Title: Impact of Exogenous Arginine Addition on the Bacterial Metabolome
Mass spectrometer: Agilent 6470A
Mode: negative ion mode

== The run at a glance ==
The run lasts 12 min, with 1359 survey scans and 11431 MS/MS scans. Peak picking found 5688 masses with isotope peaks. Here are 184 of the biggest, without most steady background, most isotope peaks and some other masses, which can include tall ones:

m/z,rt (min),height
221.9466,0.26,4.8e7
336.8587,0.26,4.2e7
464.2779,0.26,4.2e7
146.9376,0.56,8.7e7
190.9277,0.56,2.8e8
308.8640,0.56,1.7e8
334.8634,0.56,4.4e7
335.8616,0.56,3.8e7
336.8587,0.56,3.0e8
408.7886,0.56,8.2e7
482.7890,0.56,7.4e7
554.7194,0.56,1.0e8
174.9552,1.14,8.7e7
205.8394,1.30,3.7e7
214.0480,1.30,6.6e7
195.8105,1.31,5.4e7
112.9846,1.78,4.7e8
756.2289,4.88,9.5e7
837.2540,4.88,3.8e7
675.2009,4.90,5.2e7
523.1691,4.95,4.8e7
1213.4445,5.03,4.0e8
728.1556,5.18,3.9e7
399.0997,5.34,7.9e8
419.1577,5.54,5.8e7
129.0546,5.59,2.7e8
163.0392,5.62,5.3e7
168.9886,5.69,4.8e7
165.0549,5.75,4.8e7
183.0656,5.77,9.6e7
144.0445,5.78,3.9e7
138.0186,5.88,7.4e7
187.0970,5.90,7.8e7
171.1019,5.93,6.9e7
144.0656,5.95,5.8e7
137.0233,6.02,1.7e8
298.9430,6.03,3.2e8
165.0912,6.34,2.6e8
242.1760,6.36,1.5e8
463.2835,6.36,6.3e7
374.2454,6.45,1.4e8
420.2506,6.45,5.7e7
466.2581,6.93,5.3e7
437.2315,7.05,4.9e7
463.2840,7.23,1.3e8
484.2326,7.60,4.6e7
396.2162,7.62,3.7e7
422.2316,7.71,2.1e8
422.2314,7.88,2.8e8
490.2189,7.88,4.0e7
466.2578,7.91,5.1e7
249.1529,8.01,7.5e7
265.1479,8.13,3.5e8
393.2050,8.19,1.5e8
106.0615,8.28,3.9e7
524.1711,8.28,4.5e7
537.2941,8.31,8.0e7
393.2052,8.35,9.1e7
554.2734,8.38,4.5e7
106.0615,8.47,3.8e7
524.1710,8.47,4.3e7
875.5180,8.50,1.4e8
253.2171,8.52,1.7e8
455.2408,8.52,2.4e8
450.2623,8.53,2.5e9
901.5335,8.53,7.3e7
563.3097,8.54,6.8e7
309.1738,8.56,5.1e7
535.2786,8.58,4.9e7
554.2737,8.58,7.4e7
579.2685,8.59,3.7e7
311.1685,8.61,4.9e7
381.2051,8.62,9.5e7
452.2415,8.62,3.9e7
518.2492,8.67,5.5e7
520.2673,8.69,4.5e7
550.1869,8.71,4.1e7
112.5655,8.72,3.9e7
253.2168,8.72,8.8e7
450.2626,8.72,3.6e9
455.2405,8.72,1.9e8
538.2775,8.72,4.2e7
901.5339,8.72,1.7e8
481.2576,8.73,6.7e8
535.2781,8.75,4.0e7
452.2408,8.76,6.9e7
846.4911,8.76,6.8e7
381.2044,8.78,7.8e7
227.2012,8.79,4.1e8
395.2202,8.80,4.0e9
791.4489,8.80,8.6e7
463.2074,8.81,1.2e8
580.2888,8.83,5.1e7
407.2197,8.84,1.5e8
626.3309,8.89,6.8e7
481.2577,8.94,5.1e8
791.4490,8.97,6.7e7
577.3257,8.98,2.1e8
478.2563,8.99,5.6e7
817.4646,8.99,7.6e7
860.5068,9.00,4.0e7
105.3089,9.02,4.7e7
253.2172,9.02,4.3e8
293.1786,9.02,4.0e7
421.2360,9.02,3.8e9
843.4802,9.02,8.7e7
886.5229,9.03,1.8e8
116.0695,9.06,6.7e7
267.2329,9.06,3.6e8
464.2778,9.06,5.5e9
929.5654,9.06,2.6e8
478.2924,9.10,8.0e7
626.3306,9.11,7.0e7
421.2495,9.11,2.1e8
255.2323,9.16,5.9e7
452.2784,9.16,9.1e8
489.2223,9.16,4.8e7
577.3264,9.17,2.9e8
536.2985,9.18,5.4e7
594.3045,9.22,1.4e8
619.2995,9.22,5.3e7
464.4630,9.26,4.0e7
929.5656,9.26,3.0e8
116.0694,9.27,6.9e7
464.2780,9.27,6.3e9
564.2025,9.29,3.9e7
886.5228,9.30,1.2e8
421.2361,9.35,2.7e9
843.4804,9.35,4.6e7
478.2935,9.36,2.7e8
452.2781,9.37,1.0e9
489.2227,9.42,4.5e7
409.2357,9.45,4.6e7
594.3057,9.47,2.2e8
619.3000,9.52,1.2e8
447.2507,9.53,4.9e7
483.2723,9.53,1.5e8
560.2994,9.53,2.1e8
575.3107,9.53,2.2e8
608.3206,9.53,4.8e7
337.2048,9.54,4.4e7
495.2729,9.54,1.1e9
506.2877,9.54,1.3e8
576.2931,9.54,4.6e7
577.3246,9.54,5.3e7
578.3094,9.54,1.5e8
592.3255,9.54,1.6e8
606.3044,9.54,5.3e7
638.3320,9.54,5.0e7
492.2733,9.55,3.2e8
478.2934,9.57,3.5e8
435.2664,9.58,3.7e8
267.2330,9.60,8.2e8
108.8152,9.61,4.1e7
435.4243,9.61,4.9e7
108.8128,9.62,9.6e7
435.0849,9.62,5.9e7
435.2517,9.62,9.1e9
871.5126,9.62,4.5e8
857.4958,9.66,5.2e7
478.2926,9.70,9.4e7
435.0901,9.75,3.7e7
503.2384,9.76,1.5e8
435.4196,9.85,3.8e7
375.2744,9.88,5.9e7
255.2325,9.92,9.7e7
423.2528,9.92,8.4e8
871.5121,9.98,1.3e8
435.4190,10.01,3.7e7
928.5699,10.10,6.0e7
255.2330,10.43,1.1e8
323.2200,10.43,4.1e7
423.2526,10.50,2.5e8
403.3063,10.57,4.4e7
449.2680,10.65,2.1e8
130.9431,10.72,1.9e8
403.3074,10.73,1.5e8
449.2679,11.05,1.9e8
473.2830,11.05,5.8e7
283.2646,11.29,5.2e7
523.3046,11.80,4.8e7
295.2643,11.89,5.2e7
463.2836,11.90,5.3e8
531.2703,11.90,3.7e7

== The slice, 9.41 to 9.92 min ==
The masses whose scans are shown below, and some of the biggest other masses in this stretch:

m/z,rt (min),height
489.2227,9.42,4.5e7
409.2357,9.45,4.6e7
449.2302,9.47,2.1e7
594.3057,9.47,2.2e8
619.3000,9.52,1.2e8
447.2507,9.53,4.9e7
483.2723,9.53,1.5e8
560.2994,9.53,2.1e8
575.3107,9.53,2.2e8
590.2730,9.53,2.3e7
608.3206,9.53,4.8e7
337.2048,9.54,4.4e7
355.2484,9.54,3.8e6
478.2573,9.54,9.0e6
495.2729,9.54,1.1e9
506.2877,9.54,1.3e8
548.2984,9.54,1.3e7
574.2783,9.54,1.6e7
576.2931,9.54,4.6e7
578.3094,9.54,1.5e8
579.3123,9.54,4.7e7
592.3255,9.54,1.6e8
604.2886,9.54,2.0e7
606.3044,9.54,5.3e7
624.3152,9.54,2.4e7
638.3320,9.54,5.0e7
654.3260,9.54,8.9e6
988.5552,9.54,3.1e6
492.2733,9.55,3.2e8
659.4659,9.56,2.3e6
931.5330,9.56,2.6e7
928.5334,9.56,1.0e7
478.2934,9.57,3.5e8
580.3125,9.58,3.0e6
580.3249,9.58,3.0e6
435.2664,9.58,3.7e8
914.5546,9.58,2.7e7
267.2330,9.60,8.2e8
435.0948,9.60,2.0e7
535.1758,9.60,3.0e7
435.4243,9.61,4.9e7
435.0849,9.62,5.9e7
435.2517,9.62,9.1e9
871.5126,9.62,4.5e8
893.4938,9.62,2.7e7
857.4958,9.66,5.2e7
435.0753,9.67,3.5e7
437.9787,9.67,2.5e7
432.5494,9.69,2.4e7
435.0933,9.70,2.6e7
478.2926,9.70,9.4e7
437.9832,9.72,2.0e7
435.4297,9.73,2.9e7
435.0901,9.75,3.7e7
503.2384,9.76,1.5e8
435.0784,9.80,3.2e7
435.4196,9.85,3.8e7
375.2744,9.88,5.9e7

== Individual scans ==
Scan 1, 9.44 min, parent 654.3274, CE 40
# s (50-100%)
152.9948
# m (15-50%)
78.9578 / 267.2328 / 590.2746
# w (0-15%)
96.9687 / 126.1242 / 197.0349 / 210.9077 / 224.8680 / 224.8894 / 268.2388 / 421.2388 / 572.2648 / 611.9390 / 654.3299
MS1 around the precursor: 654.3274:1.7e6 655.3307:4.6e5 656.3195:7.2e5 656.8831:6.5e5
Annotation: Ion formula probably C29H53NO13P-.
Annotated peaks:
267.2328 C17H31O2-
152.9948 C3H6O5P-
96.9687 H2O4P-
78.9578 O3P-

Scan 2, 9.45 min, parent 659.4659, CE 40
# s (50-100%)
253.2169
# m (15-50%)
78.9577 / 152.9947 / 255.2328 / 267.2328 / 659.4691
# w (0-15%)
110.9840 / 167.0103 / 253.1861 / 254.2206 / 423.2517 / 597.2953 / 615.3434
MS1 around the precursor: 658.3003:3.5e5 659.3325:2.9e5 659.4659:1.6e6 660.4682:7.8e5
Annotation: phosphatidic acid; PA 16:0_17:1; C36H69O8P; [M-H]-.
Annotated peaks:
659.4691 C36H68O8P- (precursor)
267.2328 C17H31O2-
255.2328 C16H31O2-
253.2169 C16H29O2-
167.0103 C4H8O5P-
152.9947 C3H6O5P-
110.9840 CH4O4P-
78.9577 O3P-

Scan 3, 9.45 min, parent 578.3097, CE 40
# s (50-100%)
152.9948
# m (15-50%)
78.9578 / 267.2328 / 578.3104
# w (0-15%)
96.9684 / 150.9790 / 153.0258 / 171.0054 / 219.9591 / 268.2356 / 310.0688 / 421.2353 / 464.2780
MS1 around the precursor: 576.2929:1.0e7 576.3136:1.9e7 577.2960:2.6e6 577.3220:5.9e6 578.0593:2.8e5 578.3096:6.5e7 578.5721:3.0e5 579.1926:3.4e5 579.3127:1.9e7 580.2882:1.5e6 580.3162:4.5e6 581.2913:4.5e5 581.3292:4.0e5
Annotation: [M-H]- of PS 21:1, C27H50NO10P.
Annotated peaks:
578.3104 C27H49NO10P- (precursor)
464.2780 C22H43NO7P-
421.2353 C20H38O7P-
267.2328 C17H31O2-
152.9948 C3H6O5P-
96.9684 H2O4P-
78.9578 O3P-

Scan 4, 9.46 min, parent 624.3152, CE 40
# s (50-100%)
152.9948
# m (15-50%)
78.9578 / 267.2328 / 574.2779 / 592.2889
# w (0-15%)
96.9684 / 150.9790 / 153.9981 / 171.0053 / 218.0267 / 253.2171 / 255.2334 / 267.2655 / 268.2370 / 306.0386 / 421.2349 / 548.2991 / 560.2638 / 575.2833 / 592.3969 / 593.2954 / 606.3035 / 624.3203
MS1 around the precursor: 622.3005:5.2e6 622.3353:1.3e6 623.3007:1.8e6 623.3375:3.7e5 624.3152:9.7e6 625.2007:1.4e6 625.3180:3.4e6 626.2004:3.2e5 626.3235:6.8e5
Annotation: Appears at about the same time as scan 3, and the two masses fit one molecule, C27H50NO10P, as [M-H]- there and [M+HCOO]- here. The ion is then C28H51NO12P-.
Annotated peaks:
606.3035 C28H49NO11P- loss of H2O
592.2889 C27H47NO11P- loss of CH4O
574.2779 C27H45NO10P-
421.2349 C20H38O7P-
267.2328 C17H31O2-
152.9948 C3H6O5P-
96.9684 H2O4P-
78.9578 O3P-

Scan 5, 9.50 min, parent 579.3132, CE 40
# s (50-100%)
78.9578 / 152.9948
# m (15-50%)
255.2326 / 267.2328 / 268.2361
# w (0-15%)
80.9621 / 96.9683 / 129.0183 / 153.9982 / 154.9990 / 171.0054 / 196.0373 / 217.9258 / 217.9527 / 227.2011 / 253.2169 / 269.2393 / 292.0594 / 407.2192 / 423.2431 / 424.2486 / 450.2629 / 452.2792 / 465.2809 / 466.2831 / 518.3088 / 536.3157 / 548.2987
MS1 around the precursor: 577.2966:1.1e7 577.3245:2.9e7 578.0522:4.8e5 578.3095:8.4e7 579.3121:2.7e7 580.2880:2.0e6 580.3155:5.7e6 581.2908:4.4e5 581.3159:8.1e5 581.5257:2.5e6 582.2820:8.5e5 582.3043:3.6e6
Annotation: C27H49NO10P-; most likely C27H50NO10P as [M-H]-. No structure assigned. Likely class: Glycerophospholipids. What was isolated is the M+1 isotope of that ion.

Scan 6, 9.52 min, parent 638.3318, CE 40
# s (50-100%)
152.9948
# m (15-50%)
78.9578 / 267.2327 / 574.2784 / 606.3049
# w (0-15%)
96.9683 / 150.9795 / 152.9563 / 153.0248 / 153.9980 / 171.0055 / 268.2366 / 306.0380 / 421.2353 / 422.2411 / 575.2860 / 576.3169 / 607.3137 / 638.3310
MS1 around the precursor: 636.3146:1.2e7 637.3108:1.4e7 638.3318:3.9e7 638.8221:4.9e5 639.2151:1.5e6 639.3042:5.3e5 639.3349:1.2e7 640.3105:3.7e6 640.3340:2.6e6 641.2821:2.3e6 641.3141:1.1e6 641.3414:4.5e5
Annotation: Composition C29H53NO12P-; not identified further. Likely class: Glycerophospholipids. Another ion of the same compound would help confirm this.
Annotated peaks:
638.3310 C29H53NO12P- (precursor)
574.2784 C27H45NO10P-
421.2353 C20H38O7P-
267.2327 C17H31O2-
152.9948 C3H6O5P-
96.9683 H2O4P-
78.9578 O3P-

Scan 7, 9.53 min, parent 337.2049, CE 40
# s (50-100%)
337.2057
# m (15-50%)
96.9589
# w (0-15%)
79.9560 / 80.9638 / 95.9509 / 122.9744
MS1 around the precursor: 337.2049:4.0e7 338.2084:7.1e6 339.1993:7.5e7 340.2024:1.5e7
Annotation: Composition C16H33O5S-; not identified further. Likely class: Organic sulfuric acids and derivatives.
Annotated peaks:
337.2057 C16H33O5S- (precursor)
96.9589 HO4S-

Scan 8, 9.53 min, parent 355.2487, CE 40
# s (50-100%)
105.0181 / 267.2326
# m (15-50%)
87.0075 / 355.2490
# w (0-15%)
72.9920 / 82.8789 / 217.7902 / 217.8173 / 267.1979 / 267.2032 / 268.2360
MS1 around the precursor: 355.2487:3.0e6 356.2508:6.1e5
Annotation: Composition C20H35O5-; not identified further.
Annotated peaks:
355.2490 C20H35O5- (precursor)
267.2326 C17H31O2- loss of C3H4O3
105.0181 C3H5O4-
87.0075 C3H3O3-
72.9920 C2HO3-

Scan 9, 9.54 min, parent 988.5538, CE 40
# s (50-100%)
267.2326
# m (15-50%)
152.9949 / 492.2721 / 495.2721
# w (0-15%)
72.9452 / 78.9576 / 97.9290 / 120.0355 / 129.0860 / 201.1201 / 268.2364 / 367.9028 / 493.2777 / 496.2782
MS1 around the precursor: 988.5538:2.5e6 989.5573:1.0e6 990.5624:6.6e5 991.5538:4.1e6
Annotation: Composition C53H83NO14P-; not identified further.
Annotated peaks:
267.2326 C17H31O2-
152.9949 C3H6O5P-
78.9576 O3P-

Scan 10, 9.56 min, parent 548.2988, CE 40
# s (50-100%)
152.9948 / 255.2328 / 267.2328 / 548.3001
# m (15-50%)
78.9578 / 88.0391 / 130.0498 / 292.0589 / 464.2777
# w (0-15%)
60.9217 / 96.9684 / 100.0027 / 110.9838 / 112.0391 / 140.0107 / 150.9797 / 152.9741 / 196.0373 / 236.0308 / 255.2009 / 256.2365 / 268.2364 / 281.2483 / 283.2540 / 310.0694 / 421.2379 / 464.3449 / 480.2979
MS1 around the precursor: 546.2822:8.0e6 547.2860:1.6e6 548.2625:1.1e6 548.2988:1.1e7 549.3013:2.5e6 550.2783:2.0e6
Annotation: Formula candidates: C26H47NO9P- 0.82. The first would be C26H48NO9P as [M-H]-. Assuming C26H47NO9P-: assigned product ions: 464.2777 C22H43NO7P-, 267.2328 C17H31O2-, 255.2328 C16H31O2-, 152.9948 C3H6O5P-, 130.0498 C5H8NO3-, 100.0027 C3H2NO3-, 88.0391 C3H6NO2-, 78.9578 O3P-.

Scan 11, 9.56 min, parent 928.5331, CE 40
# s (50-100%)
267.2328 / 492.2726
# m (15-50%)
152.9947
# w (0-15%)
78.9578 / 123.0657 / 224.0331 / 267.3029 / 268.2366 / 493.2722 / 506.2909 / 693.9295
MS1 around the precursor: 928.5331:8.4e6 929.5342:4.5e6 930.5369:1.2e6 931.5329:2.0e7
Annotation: Ion formula probably C51H79NO12P-. Another ion of the same compound would help confirm this.
Annotated peaks:
267.2328 C17H31O2-
152.9947 C3H6O5P-
78.9578 O3P-

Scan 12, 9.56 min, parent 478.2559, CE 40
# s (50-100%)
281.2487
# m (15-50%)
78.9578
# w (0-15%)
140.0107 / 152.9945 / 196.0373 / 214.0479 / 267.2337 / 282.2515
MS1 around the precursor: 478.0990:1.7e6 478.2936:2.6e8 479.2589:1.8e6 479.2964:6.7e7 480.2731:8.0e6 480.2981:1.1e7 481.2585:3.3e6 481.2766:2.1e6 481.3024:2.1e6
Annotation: Ion formula probably C22H41NO8P-. The spectrum may be mixed.

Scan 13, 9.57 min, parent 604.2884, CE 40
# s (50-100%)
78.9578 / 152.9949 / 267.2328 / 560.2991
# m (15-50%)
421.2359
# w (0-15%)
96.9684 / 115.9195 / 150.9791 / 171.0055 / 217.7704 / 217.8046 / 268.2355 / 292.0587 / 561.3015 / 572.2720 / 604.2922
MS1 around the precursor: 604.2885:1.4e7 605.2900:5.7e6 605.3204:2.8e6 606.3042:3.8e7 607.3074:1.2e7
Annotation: Ion formula probably C26H48NNaO11P-. Likely class: Glycerophospholipids. Another ion of the same compound would help confirm this.
Annotated peaks:
267.2328 C17H31O2-
96.9684 H2O4P-
78.9578 O3P-

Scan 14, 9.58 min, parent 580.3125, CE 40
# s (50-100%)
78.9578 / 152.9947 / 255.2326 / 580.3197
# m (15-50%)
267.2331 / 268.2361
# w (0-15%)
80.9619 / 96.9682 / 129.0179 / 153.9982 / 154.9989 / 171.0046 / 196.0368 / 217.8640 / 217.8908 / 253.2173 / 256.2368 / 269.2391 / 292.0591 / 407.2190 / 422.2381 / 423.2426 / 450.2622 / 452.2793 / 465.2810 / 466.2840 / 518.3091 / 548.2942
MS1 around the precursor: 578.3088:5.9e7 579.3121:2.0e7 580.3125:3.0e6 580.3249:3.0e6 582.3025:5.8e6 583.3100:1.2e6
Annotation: Tentatively the lipid PS 21:1 (C27H50NO10P, [M-H]-). What was isolated is the M+2 isotope of that ion.

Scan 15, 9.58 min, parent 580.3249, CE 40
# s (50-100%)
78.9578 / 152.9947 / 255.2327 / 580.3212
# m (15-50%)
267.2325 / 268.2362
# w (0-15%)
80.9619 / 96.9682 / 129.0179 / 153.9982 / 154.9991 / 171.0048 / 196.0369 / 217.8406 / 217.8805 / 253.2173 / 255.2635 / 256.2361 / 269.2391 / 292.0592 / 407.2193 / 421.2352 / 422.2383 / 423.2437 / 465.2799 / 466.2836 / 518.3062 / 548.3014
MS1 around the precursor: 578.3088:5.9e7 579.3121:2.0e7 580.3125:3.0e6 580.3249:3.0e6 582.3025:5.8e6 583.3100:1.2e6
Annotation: C27H51NO10P-; most likely C27H52NO10P as [M-H]-. No structure assigned.
Annotated peaks:
580.3212 C27H51NO10P- (precursor)
407.2193 C19H36O7P-
267.2325 C17H31O2-
255.2327 C16H31O2-
253.2173 C16H29O2-
152.9947 C3H6O5P-
96.9682 H2O4P-
78.9578 O3P-

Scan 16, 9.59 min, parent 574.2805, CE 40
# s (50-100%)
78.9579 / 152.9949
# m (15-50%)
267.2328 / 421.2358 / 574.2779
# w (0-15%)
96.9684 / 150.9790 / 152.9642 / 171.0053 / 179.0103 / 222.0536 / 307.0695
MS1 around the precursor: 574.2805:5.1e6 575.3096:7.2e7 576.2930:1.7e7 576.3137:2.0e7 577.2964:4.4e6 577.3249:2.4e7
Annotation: Elutes with scan 6, which has this ion among its fragments, so it may be a piece formed before the scan. Without that clue: Ion formula probably C27H45NO10P-. Another ion of the same compound would help confirm this.
Annotated peaks:
574.2779 C27H45NO10P- (precursor)
267.2328 C17H31O2-
152.9949 C3H6O5P-
96.9684 H2O4P-
78.9579 O3P-

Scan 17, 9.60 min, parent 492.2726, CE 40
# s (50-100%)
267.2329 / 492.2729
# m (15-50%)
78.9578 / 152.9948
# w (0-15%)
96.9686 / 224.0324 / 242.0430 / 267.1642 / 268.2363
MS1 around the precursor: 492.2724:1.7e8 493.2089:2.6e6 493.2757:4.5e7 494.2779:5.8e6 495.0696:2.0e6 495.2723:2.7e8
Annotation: C23H43NO8P-; most likely C23H44NO8P as [M-H]-. No structure assigned.
Annotated peaks:
492.2729 C23H43NO8P- (precursor)
267.2329 C17H31O2-
152.9948 C3H6O5P-
78.9578 O3P-

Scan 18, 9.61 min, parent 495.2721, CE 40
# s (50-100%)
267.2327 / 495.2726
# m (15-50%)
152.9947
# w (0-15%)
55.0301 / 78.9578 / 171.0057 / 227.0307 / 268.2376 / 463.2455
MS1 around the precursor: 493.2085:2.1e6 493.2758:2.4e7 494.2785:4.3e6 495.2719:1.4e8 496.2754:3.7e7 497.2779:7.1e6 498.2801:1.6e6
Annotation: LPG 17:1, C23H45O9P, [M-H]-; lysophosphatidylglycerol by its class-specific fragments.
Annotated peaks:
495.2726 C23H44O9P- (precursor)
463.2455 C22H40O8P- loss of CH4O
267.2327 C17H31O2-
152.9947 C3H6O5P-
78.9578 O3P-

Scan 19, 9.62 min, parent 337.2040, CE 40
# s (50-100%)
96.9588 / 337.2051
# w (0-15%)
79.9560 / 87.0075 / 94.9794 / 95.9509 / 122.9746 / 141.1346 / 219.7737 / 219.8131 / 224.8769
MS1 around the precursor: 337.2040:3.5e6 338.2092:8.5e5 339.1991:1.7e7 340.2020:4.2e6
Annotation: Composition C16H33O5S-; not identified further. Likely class: Organic sulfuric acids and derivatives.
Annotated peaks:
337.2051 C16H33O5S- (precursor)
122.9746 C2H3O4S-
96.9588 HO4S-
87.0075 C3H3O3-

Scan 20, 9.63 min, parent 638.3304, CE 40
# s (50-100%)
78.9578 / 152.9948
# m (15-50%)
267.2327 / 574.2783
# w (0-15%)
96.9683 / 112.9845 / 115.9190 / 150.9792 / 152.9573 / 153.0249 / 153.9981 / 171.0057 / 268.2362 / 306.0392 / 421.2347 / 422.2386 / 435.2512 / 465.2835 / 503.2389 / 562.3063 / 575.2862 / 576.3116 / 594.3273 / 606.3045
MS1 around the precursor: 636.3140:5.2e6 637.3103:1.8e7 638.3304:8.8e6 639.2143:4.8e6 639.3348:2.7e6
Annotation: Composition C29H53NO12P-; not identified further. Likely class: Glycerophospholipids. Another ion of the same compound would help confirm this.
Annotated peaks:
606.3045 C28H49NO11P- loss of CH4O
574.2783 C27H45NO10P-
435.2512 C21H40O7P-
422.2386 C19H36NO9-
421.2347 C20H38O7P-
267.2327 C17H31O2-
152.9948 C3H6O5P-
96.9683 H2O4P-
78.9578 O3P-

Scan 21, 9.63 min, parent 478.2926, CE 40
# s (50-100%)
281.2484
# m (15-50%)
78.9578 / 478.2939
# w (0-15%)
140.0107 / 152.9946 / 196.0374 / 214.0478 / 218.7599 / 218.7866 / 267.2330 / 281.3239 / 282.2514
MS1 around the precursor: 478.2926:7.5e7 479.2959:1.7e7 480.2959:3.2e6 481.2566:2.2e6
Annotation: Fragments are those of a lysophosphatidylethanolamine. Mass fits LPE 18:1, C23H46NO7P, as [M-H]-. Double-bond position and branching are not determined.
Annotated peaks:
478.2939 C23H45NO7P- (precursor)
281.2484 C18H33O2-
196.0374 C5H11NO5P-
140.0107 C2H7NO4P-
78.9578 O3P-

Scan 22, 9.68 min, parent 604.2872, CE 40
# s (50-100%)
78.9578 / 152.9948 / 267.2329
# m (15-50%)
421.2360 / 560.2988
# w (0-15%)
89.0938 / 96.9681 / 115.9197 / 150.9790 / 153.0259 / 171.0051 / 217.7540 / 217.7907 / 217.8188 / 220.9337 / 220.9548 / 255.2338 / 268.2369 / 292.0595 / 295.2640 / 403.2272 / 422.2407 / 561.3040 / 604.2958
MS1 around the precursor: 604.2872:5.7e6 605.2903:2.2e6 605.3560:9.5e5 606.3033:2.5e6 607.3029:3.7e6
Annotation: Composition C26H48NNaO11P-; not identified further. Likely class: Glycerophospholipids. Another ion of the same compound would help confirm this.
Annotated peaks:
295.2640 C19H35O2-
267.2329 C17H31O2-
96.9681 H2O4P-
78.9578 O3P-

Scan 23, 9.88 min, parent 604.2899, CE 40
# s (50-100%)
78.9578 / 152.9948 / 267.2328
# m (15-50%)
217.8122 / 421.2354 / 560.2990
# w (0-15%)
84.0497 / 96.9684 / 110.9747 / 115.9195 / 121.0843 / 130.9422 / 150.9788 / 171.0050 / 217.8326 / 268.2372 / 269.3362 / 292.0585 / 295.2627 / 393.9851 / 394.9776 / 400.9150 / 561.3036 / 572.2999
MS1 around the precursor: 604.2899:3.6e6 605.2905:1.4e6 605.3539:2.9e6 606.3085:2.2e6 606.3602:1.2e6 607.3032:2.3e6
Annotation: Ion formula probably C28H47NO11P-. Likely class: Glycerophospholipids.
Annotated peaks:
560.2990 C27H47NO9P- loss of CO2
295.2627 C19H35O2-
267.2328 C17H31O2-
152.9948 C3H6O5P-
96.9684 H2O4P-
78.9578 O3P-

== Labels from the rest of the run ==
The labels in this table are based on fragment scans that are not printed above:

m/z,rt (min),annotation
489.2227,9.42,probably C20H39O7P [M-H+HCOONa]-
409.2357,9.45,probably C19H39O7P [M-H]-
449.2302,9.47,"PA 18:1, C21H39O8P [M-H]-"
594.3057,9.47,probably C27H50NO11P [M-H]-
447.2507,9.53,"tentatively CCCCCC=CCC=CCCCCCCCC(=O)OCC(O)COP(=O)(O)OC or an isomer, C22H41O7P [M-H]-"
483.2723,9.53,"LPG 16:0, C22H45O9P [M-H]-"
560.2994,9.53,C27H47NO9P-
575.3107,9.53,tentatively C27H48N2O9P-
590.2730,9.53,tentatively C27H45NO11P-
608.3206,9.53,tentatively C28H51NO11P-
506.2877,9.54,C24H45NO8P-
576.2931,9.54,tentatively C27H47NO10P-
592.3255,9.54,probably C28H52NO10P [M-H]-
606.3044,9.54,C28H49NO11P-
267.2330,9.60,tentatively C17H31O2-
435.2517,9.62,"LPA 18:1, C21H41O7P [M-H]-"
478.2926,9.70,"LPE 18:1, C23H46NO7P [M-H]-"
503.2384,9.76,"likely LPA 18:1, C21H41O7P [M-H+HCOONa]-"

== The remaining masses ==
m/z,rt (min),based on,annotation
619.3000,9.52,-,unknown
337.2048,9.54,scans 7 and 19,C16H33O5S-
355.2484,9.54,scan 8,C20H35O5-
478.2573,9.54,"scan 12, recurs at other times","tentatively C22H41NO8P- (the spectrum may be mixed) (perhaps background, or a peak's tail)"
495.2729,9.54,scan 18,"LPG 17:1, C23H45O9P [M-H]-"
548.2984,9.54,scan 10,unknown
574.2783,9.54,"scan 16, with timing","tentatively C27H45NO10P-, though it may just be [M-H+CH3COONa]- of the molecule that gives 492.2733 (C23H44NO8P)"
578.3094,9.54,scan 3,"PS 21:1, C27H50NO10P [M-H]-"
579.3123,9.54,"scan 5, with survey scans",probably an isotope peak of 578.3094
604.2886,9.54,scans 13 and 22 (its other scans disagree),tentatively C26H48NNaO11P-
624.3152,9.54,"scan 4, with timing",probably [M+HCOO]- of the molecule that gives 578.3094 (PS 21:1)
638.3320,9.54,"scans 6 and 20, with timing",probably [M+HCOO]- of the molecule that gives 592.3255 (C28H52NO10P)
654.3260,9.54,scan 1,tentatively C29H53NO13P-
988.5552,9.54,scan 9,C53H83NO14P-
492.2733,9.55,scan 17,probably C23H44NO8P [M-H]-
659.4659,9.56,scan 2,"PA 16:0_17:1, C36H69O8P [M-H]-"
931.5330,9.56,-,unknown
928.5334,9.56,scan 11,tentatively C51H79NO12P-
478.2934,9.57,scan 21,"LPE 18:1, C23H46NO7P [M-H]-"
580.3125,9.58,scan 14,perhaps an isotope peak of C27H49NO10P-
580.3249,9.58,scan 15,probably C27H52NO10P [M-H]-
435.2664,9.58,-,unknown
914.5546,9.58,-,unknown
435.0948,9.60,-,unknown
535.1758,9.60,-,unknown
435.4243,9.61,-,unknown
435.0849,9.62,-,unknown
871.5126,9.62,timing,probably [2M-H]- of the molecule that gives 435.2517 (LPA 18:1)
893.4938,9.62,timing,probably [2M+Na-2H]- of the molecule that gives 435.2517 (LPA 18:1)
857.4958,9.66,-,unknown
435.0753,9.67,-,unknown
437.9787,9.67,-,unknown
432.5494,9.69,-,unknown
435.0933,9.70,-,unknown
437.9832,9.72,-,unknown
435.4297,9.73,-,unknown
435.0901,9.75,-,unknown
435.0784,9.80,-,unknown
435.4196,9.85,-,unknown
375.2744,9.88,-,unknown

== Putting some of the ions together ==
- At 9.54 min, 2 masses probably come from one molecule, PS 21:1 (C27H50NO10P): 578.3094 [M-H]- and 624.3152 [M+HCOO]-.
- At 9.54 min, 2 masses probably come from one molecule, C28H52NO10P: 592.3255 [M-H]- and 638.3320 [M+HCOO]-.
- At 9.62 min, 3 masses probably come from one molecule, LPA 18:1 (C21H41O7P): 435.2517 [M-H]-, 871.5126 [2M-H]- and 893.4938 [2M+Na-2H]-.